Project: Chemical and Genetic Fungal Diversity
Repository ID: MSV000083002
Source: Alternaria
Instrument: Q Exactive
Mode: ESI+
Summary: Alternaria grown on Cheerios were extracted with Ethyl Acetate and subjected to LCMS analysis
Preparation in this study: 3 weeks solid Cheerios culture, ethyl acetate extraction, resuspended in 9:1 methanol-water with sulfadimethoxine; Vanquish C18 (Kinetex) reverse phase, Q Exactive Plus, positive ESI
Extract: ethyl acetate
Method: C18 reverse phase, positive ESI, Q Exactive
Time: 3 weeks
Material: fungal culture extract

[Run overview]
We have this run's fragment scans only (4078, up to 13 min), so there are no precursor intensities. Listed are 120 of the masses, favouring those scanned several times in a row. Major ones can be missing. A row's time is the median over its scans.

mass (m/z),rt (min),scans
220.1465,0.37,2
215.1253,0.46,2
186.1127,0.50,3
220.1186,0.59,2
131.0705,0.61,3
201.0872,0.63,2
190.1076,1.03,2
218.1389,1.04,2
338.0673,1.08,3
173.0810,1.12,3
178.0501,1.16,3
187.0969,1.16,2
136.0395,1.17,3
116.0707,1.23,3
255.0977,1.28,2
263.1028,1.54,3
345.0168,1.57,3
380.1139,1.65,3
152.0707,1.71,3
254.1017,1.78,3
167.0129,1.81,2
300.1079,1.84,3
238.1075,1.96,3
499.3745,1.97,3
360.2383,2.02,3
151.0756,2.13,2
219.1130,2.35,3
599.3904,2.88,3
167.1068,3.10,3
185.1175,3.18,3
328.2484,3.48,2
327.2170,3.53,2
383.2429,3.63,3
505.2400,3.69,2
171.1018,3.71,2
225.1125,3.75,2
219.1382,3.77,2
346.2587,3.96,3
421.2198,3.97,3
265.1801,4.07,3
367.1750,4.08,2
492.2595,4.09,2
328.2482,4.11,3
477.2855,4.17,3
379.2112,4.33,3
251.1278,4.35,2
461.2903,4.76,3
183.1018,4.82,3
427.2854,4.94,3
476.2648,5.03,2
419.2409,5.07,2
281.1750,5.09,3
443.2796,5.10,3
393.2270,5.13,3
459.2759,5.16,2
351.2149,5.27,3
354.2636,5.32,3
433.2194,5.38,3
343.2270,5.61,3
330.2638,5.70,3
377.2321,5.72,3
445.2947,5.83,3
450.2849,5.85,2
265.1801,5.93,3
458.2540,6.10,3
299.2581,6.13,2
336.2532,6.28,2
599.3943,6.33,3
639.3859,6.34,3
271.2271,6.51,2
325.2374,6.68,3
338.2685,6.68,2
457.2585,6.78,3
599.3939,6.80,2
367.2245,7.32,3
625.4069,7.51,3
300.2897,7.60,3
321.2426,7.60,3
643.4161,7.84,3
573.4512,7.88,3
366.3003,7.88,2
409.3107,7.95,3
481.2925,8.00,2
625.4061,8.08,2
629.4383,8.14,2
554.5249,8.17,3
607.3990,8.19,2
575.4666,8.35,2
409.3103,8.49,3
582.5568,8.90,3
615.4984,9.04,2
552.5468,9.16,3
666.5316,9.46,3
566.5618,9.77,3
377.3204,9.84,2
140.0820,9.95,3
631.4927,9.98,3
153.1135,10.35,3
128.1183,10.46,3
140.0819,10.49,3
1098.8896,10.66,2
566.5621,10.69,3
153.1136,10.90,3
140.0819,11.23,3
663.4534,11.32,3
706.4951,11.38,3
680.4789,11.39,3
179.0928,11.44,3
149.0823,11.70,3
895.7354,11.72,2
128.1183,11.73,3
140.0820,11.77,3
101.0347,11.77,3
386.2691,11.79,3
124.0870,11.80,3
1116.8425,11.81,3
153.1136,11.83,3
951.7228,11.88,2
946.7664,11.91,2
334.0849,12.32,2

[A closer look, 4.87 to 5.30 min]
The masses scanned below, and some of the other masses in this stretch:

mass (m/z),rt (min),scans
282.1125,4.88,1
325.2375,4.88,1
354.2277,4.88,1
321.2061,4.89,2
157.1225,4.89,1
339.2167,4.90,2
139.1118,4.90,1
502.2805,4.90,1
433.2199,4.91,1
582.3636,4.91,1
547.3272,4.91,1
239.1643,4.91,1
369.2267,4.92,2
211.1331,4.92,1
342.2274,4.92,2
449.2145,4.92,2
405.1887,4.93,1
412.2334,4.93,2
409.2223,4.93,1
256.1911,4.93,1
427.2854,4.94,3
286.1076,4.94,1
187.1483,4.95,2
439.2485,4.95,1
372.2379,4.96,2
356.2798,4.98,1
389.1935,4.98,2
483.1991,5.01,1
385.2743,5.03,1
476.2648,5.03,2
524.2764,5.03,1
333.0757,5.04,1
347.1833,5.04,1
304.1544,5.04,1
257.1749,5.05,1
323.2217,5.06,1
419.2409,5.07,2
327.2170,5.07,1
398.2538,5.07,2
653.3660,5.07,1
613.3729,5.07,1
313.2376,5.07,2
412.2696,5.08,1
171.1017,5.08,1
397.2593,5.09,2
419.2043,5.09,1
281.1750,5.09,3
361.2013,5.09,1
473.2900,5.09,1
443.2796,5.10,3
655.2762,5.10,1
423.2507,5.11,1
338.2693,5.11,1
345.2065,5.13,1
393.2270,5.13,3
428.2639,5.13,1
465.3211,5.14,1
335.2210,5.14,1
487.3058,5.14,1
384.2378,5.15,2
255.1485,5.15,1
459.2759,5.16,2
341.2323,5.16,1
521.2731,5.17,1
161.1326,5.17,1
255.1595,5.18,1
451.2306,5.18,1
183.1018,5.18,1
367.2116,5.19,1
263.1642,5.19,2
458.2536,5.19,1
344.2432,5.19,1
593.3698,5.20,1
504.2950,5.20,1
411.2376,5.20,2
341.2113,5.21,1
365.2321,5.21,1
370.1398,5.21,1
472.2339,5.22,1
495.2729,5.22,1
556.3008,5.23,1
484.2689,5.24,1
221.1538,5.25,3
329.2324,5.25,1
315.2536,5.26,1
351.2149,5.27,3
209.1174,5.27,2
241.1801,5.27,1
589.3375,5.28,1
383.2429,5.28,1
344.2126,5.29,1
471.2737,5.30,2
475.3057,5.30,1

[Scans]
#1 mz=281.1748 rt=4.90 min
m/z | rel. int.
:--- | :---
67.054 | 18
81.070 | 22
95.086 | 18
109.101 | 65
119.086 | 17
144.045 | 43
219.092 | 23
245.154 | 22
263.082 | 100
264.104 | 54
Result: Composition C16H25O4+; not identified further.
Peak formulas, by exact mass:
  67.054 C5H7+
  81.070 C6H9+
  95.086 C7H11+
  109.101 C8H13+
  119.086 C9H11+
  245.154 C16H21O2+
Ranked candidates for C16H24O4 [M+H]+:
  CC1CCCC=CC2CC(O)CC2C(O)C=CC(=O)O1 (11%)
  other (89%)

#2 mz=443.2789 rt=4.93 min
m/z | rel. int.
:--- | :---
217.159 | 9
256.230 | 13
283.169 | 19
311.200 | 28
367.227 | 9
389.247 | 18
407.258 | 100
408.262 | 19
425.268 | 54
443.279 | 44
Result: Ion C27H39O5+, likely [M+H]+ of C27H38O5; structure open. This scan alone may not settle the call.
Peak formulas, by exact mass:
  217.159 C15H21O+
  283.169 C19H23O2+
  311.200 C21H27O2+
  367.227 C24H31O3+
  389.247 C27H33O2+
  407.258 C27H35O3+
  425.268 C27H37O4+
  443.279 C27H39O5+ (precursor)

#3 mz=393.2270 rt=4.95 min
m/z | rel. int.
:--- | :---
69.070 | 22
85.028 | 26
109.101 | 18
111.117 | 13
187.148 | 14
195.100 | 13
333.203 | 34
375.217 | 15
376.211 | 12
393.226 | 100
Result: Ion C22H33O6+, likely [M+H]+ of C22H32O6; structure open.
Peak formulas, by exact mass:
  69.070 C5H9+
  85.028 C4H5O2+
  109.101 C8H13+
  111.117 C8H15+
  187.148 C14H19+
  375.217 C22H31O5+
  393.226 C22H33O6+ (precursor)

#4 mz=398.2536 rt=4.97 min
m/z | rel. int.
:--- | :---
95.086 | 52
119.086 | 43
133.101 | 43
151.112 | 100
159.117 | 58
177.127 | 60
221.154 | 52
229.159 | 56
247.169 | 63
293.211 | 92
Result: Ion formula probably C21H36NO6+. This scan alone may not settle the call.
Peak formulas, by exact mass:
  95.086 C7H11+
  119.086 C9H11+
  151.112 C10H15O+
  159.117 C12H15+
  177.127 C12H17O+
  221.154 C14H21O2+
  247.169 C16H23O2+
  293.211 C18H29O3+

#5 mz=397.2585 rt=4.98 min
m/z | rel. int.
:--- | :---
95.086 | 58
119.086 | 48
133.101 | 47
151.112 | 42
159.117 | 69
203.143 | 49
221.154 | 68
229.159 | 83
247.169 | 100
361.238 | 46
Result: Composition C22H37O6+; not identified further.
Peak formulas, by exact mass:
  95.086 C7H11+
  119.086 C9H11+
  151.112 C10H15O+
  159.117 C12H15+
  203.143 C14H19O+
  221.154 C14H21O2+
  247.169 C16H23O2+
  361.238 C22H33O4+

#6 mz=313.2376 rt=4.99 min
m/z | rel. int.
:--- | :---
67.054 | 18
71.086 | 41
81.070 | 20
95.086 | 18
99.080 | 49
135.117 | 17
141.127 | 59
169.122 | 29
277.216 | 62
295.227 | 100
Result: Composition C18H33O4+; not identified further.
Peak formulas, by exact mass:
  67.054 C5H7+
  71.086 C5H11+
  81.070 C6H9+
  95.086 C7H11+
  99.080 C6H11O+
  135.117 C10H15+
  141.127 C9H17O+
  169.122 C10H17O2+
  277.216 C18H29O2+
  295.227 C18H31O3+

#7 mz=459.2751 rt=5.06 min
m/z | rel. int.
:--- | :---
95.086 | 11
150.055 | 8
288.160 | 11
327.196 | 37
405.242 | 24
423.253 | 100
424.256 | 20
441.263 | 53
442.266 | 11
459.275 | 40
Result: Composition C27H39O6+; not identified further.
Peak formulas, by exact mass:
  95.086 C7H11+
  327.196 C21H27O3+
  405.242 C27H33O3+
  423.253 C27H35O4+
  441.263 C27H37O5+
  459.275 C27H39O6+ (precursor)

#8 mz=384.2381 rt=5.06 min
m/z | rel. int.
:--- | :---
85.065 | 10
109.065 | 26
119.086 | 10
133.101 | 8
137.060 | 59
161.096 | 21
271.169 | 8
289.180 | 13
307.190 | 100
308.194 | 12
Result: Composition C20H34NO6+; not identified further.
Peak formulas, by exact mass:
  85.065 C5H9O+
  109.065 C7H9O+
  119.086 C9H11+
  137.060 C8H9O2+
  161.096 C11H13O+
  271.169 C18H23O2+
  289.180 C18H25O3+
  307.190 C18H27O4+

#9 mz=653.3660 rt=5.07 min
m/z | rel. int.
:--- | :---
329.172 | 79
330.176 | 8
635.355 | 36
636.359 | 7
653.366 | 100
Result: Ion C36H54NaO9+, likely [M+Na]+ of C36H54O9; structure open.
Peak formulas, by exact mass:
  329.172 C18H26NaO4+
  635.355 C36H52NaO8+
  653.366 C36H54NaO9+ (precursor)
Ranked candidates for C36H54O9 [M+Na]+:
  CCCC(O)CCCCCCCc1cc(O)cc(O)c1C(=O)OC(CCC)CCCCCCCc1cc(O)cc(O)c1C(=O)O (12%)
  other (88%)

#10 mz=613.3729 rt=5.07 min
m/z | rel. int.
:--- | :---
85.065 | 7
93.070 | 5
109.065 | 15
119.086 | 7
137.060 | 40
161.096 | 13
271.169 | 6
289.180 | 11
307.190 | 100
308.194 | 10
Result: Ion formula probably C36H53O8+.
Peak formulas, by exact mass:
  85.065 C5H9O+
  93.070 C7H9+
  109.065 C7H9O+
  119.086 C9H11+
  137.060 C8H9O2+
  161.096 C11H13O+
  271.169 C18H23O2+
  289.180 C18H25O3+
  307.190 C18H27O4+

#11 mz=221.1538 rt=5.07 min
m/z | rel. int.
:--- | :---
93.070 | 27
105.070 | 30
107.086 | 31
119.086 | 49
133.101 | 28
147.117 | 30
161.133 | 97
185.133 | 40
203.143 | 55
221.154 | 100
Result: Level 3: related to the [M+H-H2O]+ ion of Walleminone, C=C1CC(O)C(O)C(C)C(=O)CC2C1CC2(C)C, with -CH2 (-14.0157 Da). That gives C14H21O2+. Treat the relationship as a lead only.
Peak formulas, by exact mass:
  93.070 C7H9+
  105.070 C8H9+
  107.086 C8H11+
  119.086 C9H11+
  147.117 C11H15+
  161.133 C12H17+
  185.133 C14H17+
  203.143 C14H19O+
  221.154 C14H21O2+ (precursor)

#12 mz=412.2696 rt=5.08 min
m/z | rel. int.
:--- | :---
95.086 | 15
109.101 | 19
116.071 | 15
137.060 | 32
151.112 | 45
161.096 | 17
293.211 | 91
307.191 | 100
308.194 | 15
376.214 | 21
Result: Composition C22H38NO6+; not identified further. This scan alone may not settle the call.
Peak formulas, by exact mass:
  95.086 C7H11+
  109.101 C8H13+
  116.071 C5H10NO2+
  137.060 C8H9O2+
  151.112 C10H15O+
  161.096 C11H13O+
  293.211 C18H29O3+
  307.191 C18H27O4+

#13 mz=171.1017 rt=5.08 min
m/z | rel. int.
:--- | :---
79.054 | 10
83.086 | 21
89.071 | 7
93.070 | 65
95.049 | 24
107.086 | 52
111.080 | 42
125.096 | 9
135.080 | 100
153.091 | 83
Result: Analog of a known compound (CC=CC(CC(=O)O)CC(=O)O); mass difference -1.9793, +CH2 -O. So [M+H]+ of C9H14O3. The scaffold is a hypothesis.
Peak formulas, by exact mass:
  79.054 C6H7+
  83.086 C6H11+
  93.070 C7H9+
  95.049 C6H7O+
  107.086 C8H11+
  111.080 C7H11O+
  125.096 C8H13O+
  135.080 C9H11O+
  153.091 C9H13O2+

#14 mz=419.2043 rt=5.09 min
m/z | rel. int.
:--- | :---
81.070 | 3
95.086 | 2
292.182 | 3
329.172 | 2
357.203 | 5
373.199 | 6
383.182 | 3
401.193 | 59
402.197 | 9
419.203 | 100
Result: Ion C21H32NaO7+, likely [M+Na]+ of C21H32O7; structure open.
Peak formulas, by exact mass:
  81.070 C6H9+
  357.203 C20H30NaO4+
  373.199 C20H30NaO5+
  401.193 C21H30NaO6+
  419.203 C21H32NaO7+ (precursor)

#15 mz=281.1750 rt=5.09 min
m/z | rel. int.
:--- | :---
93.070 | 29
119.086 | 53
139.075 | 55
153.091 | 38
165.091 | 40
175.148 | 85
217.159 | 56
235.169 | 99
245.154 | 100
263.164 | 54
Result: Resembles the [M+H]+ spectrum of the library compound (C=CC1(C)CC(O)C2(CCC3C(C)(C(=O)O)CCCC3(C)C2=O)C1, m/z 335.2217); the precursor differs by -C4H6. So [M+H]+ of C16H24O4. Treat the relationship as a lead only.
Peak formulas, by exact mass:
  93.070 C7H9+
  119.086 C9H11+
  139.075 C8H11O2+
  153.091 C9H13O2+
  165.091 C10H13O2+
  175.148 C13H19+
  217.159 C15H21O+
  235.169 C15H23O2+
  245.154 C16H21O2+
  263.164 C16H23O3+

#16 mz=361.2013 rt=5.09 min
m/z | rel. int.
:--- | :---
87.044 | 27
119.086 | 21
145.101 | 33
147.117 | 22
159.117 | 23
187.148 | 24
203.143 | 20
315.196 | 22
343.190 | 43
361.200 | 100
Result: Composition C21H29O5+; not identified further.
Peak formulas, by exact mass:
  87.044 C4H7O2+
  119.086 C9H11+
  145.101 C11H13+
  147.117 C11H15+
  159.117 C12H15+
  187.148 C14H19+
  203.143 C14H19O+
  315.196 C20H27O3+
  343.190 C21H27O4+
  361.200 C21H29O5+ (precursor)

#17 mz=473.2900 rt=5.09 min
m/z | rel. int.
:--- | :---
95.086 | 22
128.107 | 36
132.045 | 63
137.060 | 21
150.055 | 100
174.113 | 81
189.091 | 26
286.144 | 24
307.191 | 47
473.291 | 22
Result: Composition C28H41O6+; not identified further. This scan alone may not settle the call.

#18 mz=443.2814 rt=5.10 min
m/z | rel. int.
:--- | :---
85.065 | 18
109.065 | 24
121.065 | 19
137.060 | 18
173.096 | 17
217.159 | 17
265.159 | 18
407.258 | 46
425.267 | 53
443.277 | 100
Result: Ion formula probably C27H39O5+. This scan alone may not settle the call.
Peak formulas, by exact mass:
  85.065 C5H9O+
  109.065 C7H9O+
  121.065 C8H9O+
  137.060 C8H9O2+
  173.096 C12H13O+
  217.159 C15H21O+
  265.159 C19H21O+
  407.258 C27H35O3+
  425.267 C27H37O4+
  443.277 C27H39O5+ (precursor)

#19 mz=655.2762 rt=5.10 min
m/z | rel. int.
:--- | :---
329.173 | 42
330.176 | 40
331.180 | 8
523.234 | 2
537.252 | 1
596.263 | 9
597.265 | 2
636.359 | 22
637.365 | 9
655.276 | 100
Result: Ion formula probably C36H39N4O8+.
Peak formulas, by exact mass:
  329.173 C18H23N3O3+•
  523.234 C31H31N4O4+
  655.276 C36H39N4O8+ (precursor)

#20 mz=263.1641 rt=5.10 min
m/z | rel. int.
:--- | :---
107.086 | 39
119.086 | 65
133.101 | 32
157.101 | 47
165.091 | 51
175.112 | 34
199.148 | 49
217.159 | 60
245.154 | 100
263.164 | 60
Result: Composition C16H23O3+; not identified further.
Peak formulas, by exact mass:
  107.086 C8H11+
  119.086 C9H11+
  157.101 C12H13+
  165.091 C10H13O2+
  175.112 C12H15O+
  199.148 C15H19+
  217.159 C15H21O+
  245.154 C16H21O2+
  263.164 C16H23O3+ (precursor)

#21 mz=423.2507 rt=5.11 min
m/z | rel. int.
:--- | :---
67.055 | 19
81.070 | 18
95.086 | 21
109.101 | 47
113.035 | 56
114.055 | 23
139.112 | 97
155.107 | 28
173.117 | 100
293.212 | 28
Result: Ion formula probably C25H36NaO4+. This ion alone may not settle the call.
Peak formulas, by exact mass:
  67.055 C5H7+
  81.070 C6H9+
  95.086 C7H11+
  109.101 C8H13+
  139.112 C9H15O+
  155.107 C9H15O2+
  173.117 C9H17O3+
  293.212 C18H29O3+

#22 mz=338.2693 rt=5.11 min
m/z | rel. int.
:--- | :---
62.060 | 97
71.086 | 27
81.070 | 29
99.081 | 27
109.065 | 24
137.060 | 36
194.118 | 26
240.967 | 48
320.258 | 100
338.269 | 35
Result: Likely the lipid NAE 18:3;O (C20H35NO3, [M+H]+).
Peak formulas, by exact mass:
  62.060 C2H8NO+
  71.086 C5H11+
  81.070 C6H9+
  99.081 C6H11O+
  109.065 C7H9O+
  137.060 C8H9O2+
  194.118 C11H16NO2+
  320.258 C20H34NO2+
  338.269 C20H36NO3+ (precursor)

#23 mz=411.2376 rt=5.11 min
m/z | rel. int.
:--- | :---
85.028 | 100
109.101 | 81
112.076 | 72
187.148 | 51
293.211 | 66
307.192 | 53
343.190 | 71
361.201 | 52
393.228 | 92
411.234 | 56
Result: Precursor loses H2O to 393.228. Low-mass fragments fit 112.076 C6H10NO+, 109.101 C8H13+, 85.028 C4H5O2+.

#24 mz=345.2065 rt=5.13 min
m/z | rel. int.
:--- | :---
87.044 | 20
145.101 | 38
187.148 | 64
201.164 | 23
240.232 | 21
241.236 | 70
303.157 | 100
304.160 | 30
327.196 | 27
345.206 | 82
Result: Composition C21H29O4+; not identified further.
Peak formulas, by exact mass:
  87.044 C4H7O2+
  145.101 C11H13+
  187.148 C14H19+
  201.164 C15H21+
  327.196 C21H27O3+
  345.206 C21H29O4+ (precursor)

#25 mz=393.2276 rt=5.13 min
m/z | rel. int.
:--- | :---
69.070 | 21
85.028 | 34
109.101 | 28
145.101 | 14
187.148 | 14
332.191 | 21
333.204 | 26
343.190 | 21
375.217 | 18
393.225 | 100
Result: Ion C22H33O6+, likely [M+H]+ of C22H32O6; structure open.
Peak formulas, by exact mass:
  69.070 C5H9+
  85.028 C4H5O2+
  109.101 C8H13+
  145.101 C11H13+
  187.148 C14H19+
  343.190 C21H27O4+
  375.217 C22H31O5+
  393.225 C22H33O6+ (precursor)

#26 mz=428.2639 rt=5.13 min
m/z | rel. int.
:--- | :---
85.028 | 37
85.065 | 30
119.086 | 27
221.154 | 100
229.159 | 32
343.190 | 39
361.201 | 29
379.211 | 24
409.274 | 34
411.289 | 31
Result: Ion C22H38NO7+, likely [M+NH4]+ of C22H34O7; structure open. This scan alone may not settle the call.
Peak formulas, by exact mass:
  85.028 C4H5O2+
  85.065 C5H9O+
  119.086 C9H11+
  221.154 C14H21O2+
  229.159 C16H21O+
  343.190 C21H27O4+
  361.201 C21H29O5+
  379.211 C21H31O6+

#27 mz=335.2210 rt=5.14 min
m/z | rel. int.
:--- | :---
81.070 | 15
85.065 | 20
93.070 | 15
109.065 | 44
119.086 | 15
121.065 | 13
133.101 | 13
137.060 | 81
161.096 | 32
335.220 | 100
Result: Composition C20H31O4+; not identified further. This scan alone may not settle the call.
Peak formulas, by exact mass:
  81.070 C6H9+
  85.065 C5H9O+
  93.070 C7H9+
  109.065 C7H9O+
  119.086 C9H11+
  121.065 C8H9O+
  137.060 C8H9O2+
  161.096 C11H13O+
  335.220 C20H31O4+ (precursor)

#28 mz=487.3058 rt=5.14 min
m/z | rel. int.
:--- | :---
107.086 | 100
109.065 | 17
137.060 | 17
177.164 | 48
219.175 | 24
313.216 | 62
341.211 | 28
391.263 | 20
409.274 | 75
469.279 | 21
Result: Ion C29H43O6+, likely [M+H]+ of C29H42O6; structure open. This scan alone may not settle the call.
Peak formulas, by exact mass:
  107.086 C8H11+
  109.065 C7H9O+
  137.060 C8H9O2+
  177.164 C13H21+
  219.175 C15H23O+
  313.216 C21H29O2+
  341.211 C22H29O3+
  391.263 C27H35O2+
  409.274 C27H37O3+

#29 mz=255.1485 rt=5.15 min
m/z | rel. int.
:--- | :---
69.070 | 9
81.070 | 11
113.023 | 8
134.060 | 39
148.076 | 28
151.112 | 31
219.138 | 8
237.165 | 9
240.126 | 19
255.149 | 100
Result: Ion formula probably C16H19N2O+. This scan alone may not settle the call.
Peak formulas, by exact mass:
  69.070 C5H9+
  81.070 C6H9+
  134.060 C8H8NO+
  148.076 C9H10NO+
  151.112 C10H15O+
  240.126 C15H16N2O+•
  255.149 C16H19N2O+ (precursor)
Ranked candidates for C16H18N2O [M+H]+:
  N,N-dimethyl-4-[4-(methylamino)benzoyl]aniline, CNc1ccc(C(=O)c2ccc(N(C)C)cc2)cc1 (34%)
  other (66%)

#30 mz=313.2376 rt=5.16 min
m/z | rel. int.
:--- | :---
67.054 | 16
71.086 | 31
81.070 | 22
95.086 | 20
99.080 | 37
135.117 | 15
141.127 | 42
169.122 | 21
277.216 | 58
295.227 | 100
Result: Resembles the [M+H]+ spectrum of FA 18:2;O (m/z 297.2424); the precursor differs by +O. That gives C18H32O4 ([M+H]+). The scaffold is a hypothesis.
Peak formulas, by exact mass:
  67.054 C5H7+
  71.086 C5H11+
  81.070 C6H9+
  95.086 C7H11+
  99.080 C6H11O+
  135.117 C10H15+
  169.122 C10H17O2+
  277.216 C18H29O2+
  295.227 C18H31O3+

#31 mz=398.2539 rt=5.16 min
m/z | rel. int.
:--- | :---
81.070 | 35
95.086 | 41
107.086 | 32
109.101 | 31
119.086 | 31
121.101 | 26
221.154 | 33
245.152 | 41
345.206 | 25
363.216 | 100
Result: Ion C21H36NO6+, likely [M+NH4]+ of C21H32O6; structure open.
Peak formulas, by exact mass:
  81.070 C6H9+
  95.086 C7H11+
  107.086 C8H11+
  109.101 C8H13+
  119.086 C9H11+
  221.154 C14H21O2+
  345.206 C21H29O4+
  363.216 C21H31O5+

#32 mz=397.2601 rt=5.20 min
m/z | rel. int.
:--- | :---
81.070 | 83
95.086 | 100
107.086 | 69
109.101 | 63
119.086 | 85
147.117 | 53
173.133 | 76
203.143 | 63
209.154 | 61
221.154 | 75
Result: Ion formula probably C22H37O6+. This scan alone may not settle the call.
Peak formulas, by exact mass:
  81.070 C6H9+
  95.086 C7H11+
  107.086 C8H11+
  109.101 C8H13+
  119.086 C9H11+
  147.117 C11H15+
  173.133 C13H17+
  203.143 C14H19O+
  209.154 C13H21O2+
  221.154 C14H21O2+

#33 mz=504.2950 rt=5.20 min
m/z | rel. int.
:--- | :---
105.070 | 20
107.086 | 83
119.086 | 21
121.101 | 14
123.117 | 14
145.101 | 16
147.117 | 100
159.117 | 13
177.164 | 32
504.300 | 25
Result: Ion formula probably C28H42NO7+.
Peak formulas, by exact mass:
  105.070 C8H9+
  107.086 C8H11+
  119.086 C9H11+
  123.117 C9H15+
  145.101 C11H13+
  147.117 C11H15+
  159.117 C12H15+
  177.164 C13H21+
  504.300 C28H42NO7+ (precursor)

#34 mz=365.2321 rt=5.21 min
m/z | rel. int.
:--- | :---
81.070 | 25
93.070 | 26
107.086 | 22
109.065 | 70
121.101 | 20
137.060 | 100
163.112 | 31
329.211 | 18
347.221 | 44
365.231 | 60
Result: Ion formula probably C21H33O5+.
Peak formulas, by exact mass:
  81.070 C6H9+
  93.070 C7H9+
  107.086 C8H11+
  109.065 C7H9O+
  137.060 C8H9O2+
  163.112 C11H15O+
  329.211 C21H29O3+
  347.221 C21H31O4+
  365.231 C21H33O5+ (precursor)

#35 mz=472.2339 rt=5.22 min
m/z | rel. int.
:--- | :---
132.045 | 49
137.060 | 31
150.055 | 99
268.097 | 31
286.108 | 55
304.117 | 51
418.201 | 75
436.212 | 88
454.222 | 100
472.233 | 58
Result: Ion formula probably C26H34NO7+.
Peak formulas, by exact mass:
  132.045 C8H6NO+
  137.060 C8H9O2+
  150.055 C8H8NO2+
  268.097 C16H14NO3+
  286.108 C16H16NO4+
  418.201 C26H28NO4+
  436.212 C26H30NO5+
  454.222 C26H32NO6+
  472.233 C26H34NO7+ (precursor)

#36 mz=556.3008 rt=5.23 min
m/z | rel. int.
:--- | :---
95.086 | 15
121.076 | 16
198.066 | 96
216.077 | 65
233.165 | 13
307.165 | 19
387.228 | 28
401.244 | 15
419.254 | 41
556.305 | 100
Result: Low-mass fragments fit 121.076 C7H9N2+, 95.086 C7H11+.

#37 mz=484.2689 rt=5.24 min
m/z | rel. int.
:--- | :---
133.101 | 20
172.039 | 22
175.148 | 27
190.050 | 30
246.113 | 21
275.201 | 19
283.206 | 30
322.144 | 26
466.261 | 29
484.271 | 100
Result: Composition C28H38NO6+; not identified further.
Peak formulas, by exact mass:
  172.039 C10H6NO2+
  175.148 C13H19+
  190.050 C10H8NO3+
  246.113 C14H16NO3+
  275.201 C18H27O2+
  283.206 C20H27O+
  322.144 C20H20NO3+
  484.271 C28H38NO6+ (precursor)

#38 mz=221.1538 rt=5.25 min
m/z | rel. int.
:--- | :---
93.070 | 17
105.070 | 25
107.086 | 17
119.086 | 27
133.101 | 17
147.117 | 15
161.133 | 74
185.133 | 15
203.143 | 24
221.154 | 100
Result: Level 3: related to the [M+H-H2O]+ ion of Walleminone, C=C1CC(O)C(O)C(C)C(=O)CC2C1CC2(C)C, with -CH2 (-14.0157 Da). Ion formula C14H21O2+. Treat the relationship as a lead only.
Peak formulas, by exact mass:
  93.070 C7H9+
  105.070 C8H9+
  107.086 C8H11+
  119.086 C9H11+
  147.117 C11H15+
  161.133 C12H17+
  185.133 C14H17+
  203.143 C14H19O+
  221.154 C14H21O2+ (precursor)

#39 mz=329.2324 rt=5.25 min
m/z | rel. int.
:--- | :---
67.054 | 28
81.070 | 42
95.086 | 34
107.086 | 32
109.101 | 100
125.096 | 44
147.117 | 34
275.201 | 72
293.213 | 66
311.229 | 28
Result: Composition C18H33O5+; not identified further.
Peak formulas, by exact mass:
  67.054 C5H7+
  81.070 C6H9+
  95.086 C7H11+
  107.086 C8H11+
  109.101 C8H13+
  125.096 C8H13O+
  147.117 C11H15+
  275.201 C18H27O2+

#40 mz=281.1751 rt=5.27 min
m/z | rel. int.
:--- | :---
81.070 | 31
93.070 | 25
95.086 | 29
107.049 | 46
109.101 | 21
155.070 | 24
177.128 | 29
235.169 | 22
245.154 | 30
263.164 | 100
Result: Composition C16H25O4+; not identified further.
Peak formulas, by exact mass:
  81.070 C6H9+
  93.070 C7H9+
  95.086 C7H11+
  107.049 C7H7O+
  109.101 C8H13+
  155.070 C8H11O3+
  177.128 C12H17O+
  235.169 C15H23O2+
  245.154 C16H21O2+
  263.164 C16H23O3+

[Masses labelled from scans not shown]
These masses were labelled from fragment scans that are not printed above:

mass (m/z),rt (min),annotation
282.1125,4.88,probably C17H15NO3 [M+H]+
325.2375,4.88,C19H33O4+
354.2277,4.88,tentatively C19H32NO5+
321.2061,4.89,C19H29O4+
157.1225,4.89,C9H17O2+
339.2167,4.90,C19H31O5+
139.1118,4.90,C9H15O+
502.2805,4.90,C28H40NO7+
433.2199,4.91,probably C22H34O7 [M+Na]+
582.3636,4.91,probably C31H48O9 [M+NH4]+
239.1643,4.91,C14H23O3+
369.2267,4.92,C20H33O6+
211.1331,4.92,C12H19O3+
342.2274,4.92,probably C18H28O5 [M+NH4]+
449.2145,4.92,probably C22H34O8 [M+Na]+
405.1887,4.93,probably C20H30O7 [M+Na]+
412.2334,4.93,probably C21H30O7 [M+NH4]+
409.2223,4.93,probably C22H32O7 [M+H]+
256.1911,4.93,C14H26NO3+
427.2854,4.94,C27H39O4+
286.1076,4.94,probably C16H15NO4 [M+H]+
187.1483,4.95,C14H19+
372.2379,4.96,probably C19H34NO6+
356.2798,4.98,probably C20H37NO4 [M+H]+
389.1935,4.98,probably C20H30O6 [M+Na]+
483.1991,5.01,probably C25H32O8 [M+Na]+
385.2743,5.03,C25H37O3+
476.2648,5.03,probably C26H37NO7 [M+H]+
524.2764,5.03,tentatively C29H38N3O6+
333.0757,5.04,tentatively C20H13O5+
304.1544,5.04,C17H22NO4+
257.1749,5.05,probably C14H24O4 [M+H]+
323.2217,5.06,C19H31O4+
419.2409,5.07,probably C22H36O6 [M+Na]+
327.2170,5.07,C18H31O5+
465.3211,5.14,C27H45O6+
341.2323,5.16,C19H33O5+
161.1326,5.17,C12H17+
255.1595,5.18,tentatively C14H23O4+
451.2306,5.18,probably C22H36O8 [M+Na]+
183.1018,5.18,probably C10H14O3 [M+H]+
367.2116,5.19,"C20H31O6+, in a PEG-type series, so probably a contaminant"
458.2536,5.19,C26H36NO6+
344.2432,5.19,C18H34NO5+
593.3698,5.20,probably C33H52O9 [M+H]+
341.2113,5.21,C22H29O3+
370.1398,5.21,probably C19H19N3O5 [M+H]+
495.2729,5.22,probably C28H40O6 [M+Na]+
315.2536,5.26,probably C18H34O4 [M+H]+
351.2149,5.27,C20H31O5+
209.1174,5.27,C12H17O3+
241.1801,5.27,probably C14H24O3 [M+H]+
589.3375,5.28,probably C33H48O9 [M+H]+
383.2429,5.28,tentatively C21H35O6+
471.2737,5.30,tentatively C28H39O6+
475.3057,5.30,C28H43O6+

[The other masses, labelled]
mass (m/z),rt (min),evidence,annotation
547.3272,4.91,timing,probably [M+H-H2O]+ of the molecule that gives 582.3636 (C31H48O9)
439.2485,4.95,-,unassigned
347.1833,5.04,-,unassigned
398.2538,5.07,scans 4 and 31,probably C21H32O6 [M+NH4]+
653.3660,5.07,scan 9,probably C36H54O9 [M+Na]+
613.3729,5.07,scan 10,tentatively C36H53O8+
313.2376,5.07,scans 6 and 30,probably C18H32O4 [M+H]+
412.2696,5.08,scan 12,probably C22H38NO6+
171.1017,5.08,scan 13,probably C9H14O3 [M+H]+
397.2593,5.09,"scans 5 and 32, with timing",probably [M+H]+ of the molecule that gives 419.2409 (C22H36O6)
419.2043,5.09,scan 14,probably C21H32O7 [M+Na]+
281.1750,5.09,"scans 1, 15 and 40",probably C16H24O4 [M+H]+
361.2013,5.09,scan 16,C21H29O5+
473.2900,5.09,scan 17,probably C28H41O6+
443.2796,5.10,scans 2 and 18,probably C27H38O5 [M+H]+
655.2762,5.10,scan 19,tentatively C36H39N4O8+
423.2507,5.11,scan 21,tentatively C25H36NaO4+
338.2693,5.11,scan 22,"likely NAE 18:3;O, C20H35NO3 [M+H]+"
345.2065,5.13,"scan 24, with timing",probably [M+H-2H2O]+ of the molecule that gives 398.2538 (C21H32O6)
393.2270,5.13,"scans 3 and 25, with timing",probably [M+H-H2O]+ of the molecule that gives 428.2639 (C22H34O7)
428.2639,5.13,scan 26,probably C22H34O7 [M+NH4]+
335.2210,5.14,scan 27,probably C20H31O4+
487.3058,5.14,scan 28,probably C29H42O6 [M+H]+
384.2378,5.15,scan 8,C20H34NO6+
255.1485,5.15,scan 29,tentatively C16H19N2O+
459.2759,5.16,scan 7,C27H39O6+
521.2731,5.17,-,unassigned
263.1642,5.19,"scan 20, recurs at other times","C16H23O3+ (perhaps background, or a peak's tail)"
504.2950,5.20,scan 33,tentatively C28H42NO7+
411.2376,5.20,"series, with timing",probably [M+H]+ of the molecule that gives 428.2639 (C22H34O7)
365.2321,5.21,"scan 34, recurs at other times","tentatively C21H33O5+ (perhaps background, or a peak's tail)"
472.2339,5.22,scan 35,tentatively C26H34NO7+
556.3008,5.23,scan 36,unassigned
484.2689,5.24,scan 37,C28H38NO6+
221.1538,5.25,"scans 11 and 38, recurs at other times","C14H21O2+ (perhaps background, or a peak's tail)"
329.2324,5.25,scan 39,C18H33O5+
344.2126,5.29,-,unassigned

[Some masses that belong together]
- At 4.91 min, 2 masses probably come from one molecule, C31H48O9: 582.3636 [M+NH4]+ and 547.3272 [M+H-H2O]+.
- At 5.07 min, 2 masses probably come from one molecule, C22H36O6: 419.2409 [M+Na]+ and 397.2593 [M+H]+.
- At 5.07 min, 2 masses probably come from one molecule, C21H32O6: 398.2538 [M+NH4]+ and 345.2065 [M+H-2H2O]+.
- At 5.13 min, 3 masses probably come from one molecule, C22H34O7: 428.2639 [M+NH4]+, 411.2376 [M+H]+ and 393.2270 [M+H-H2O]+.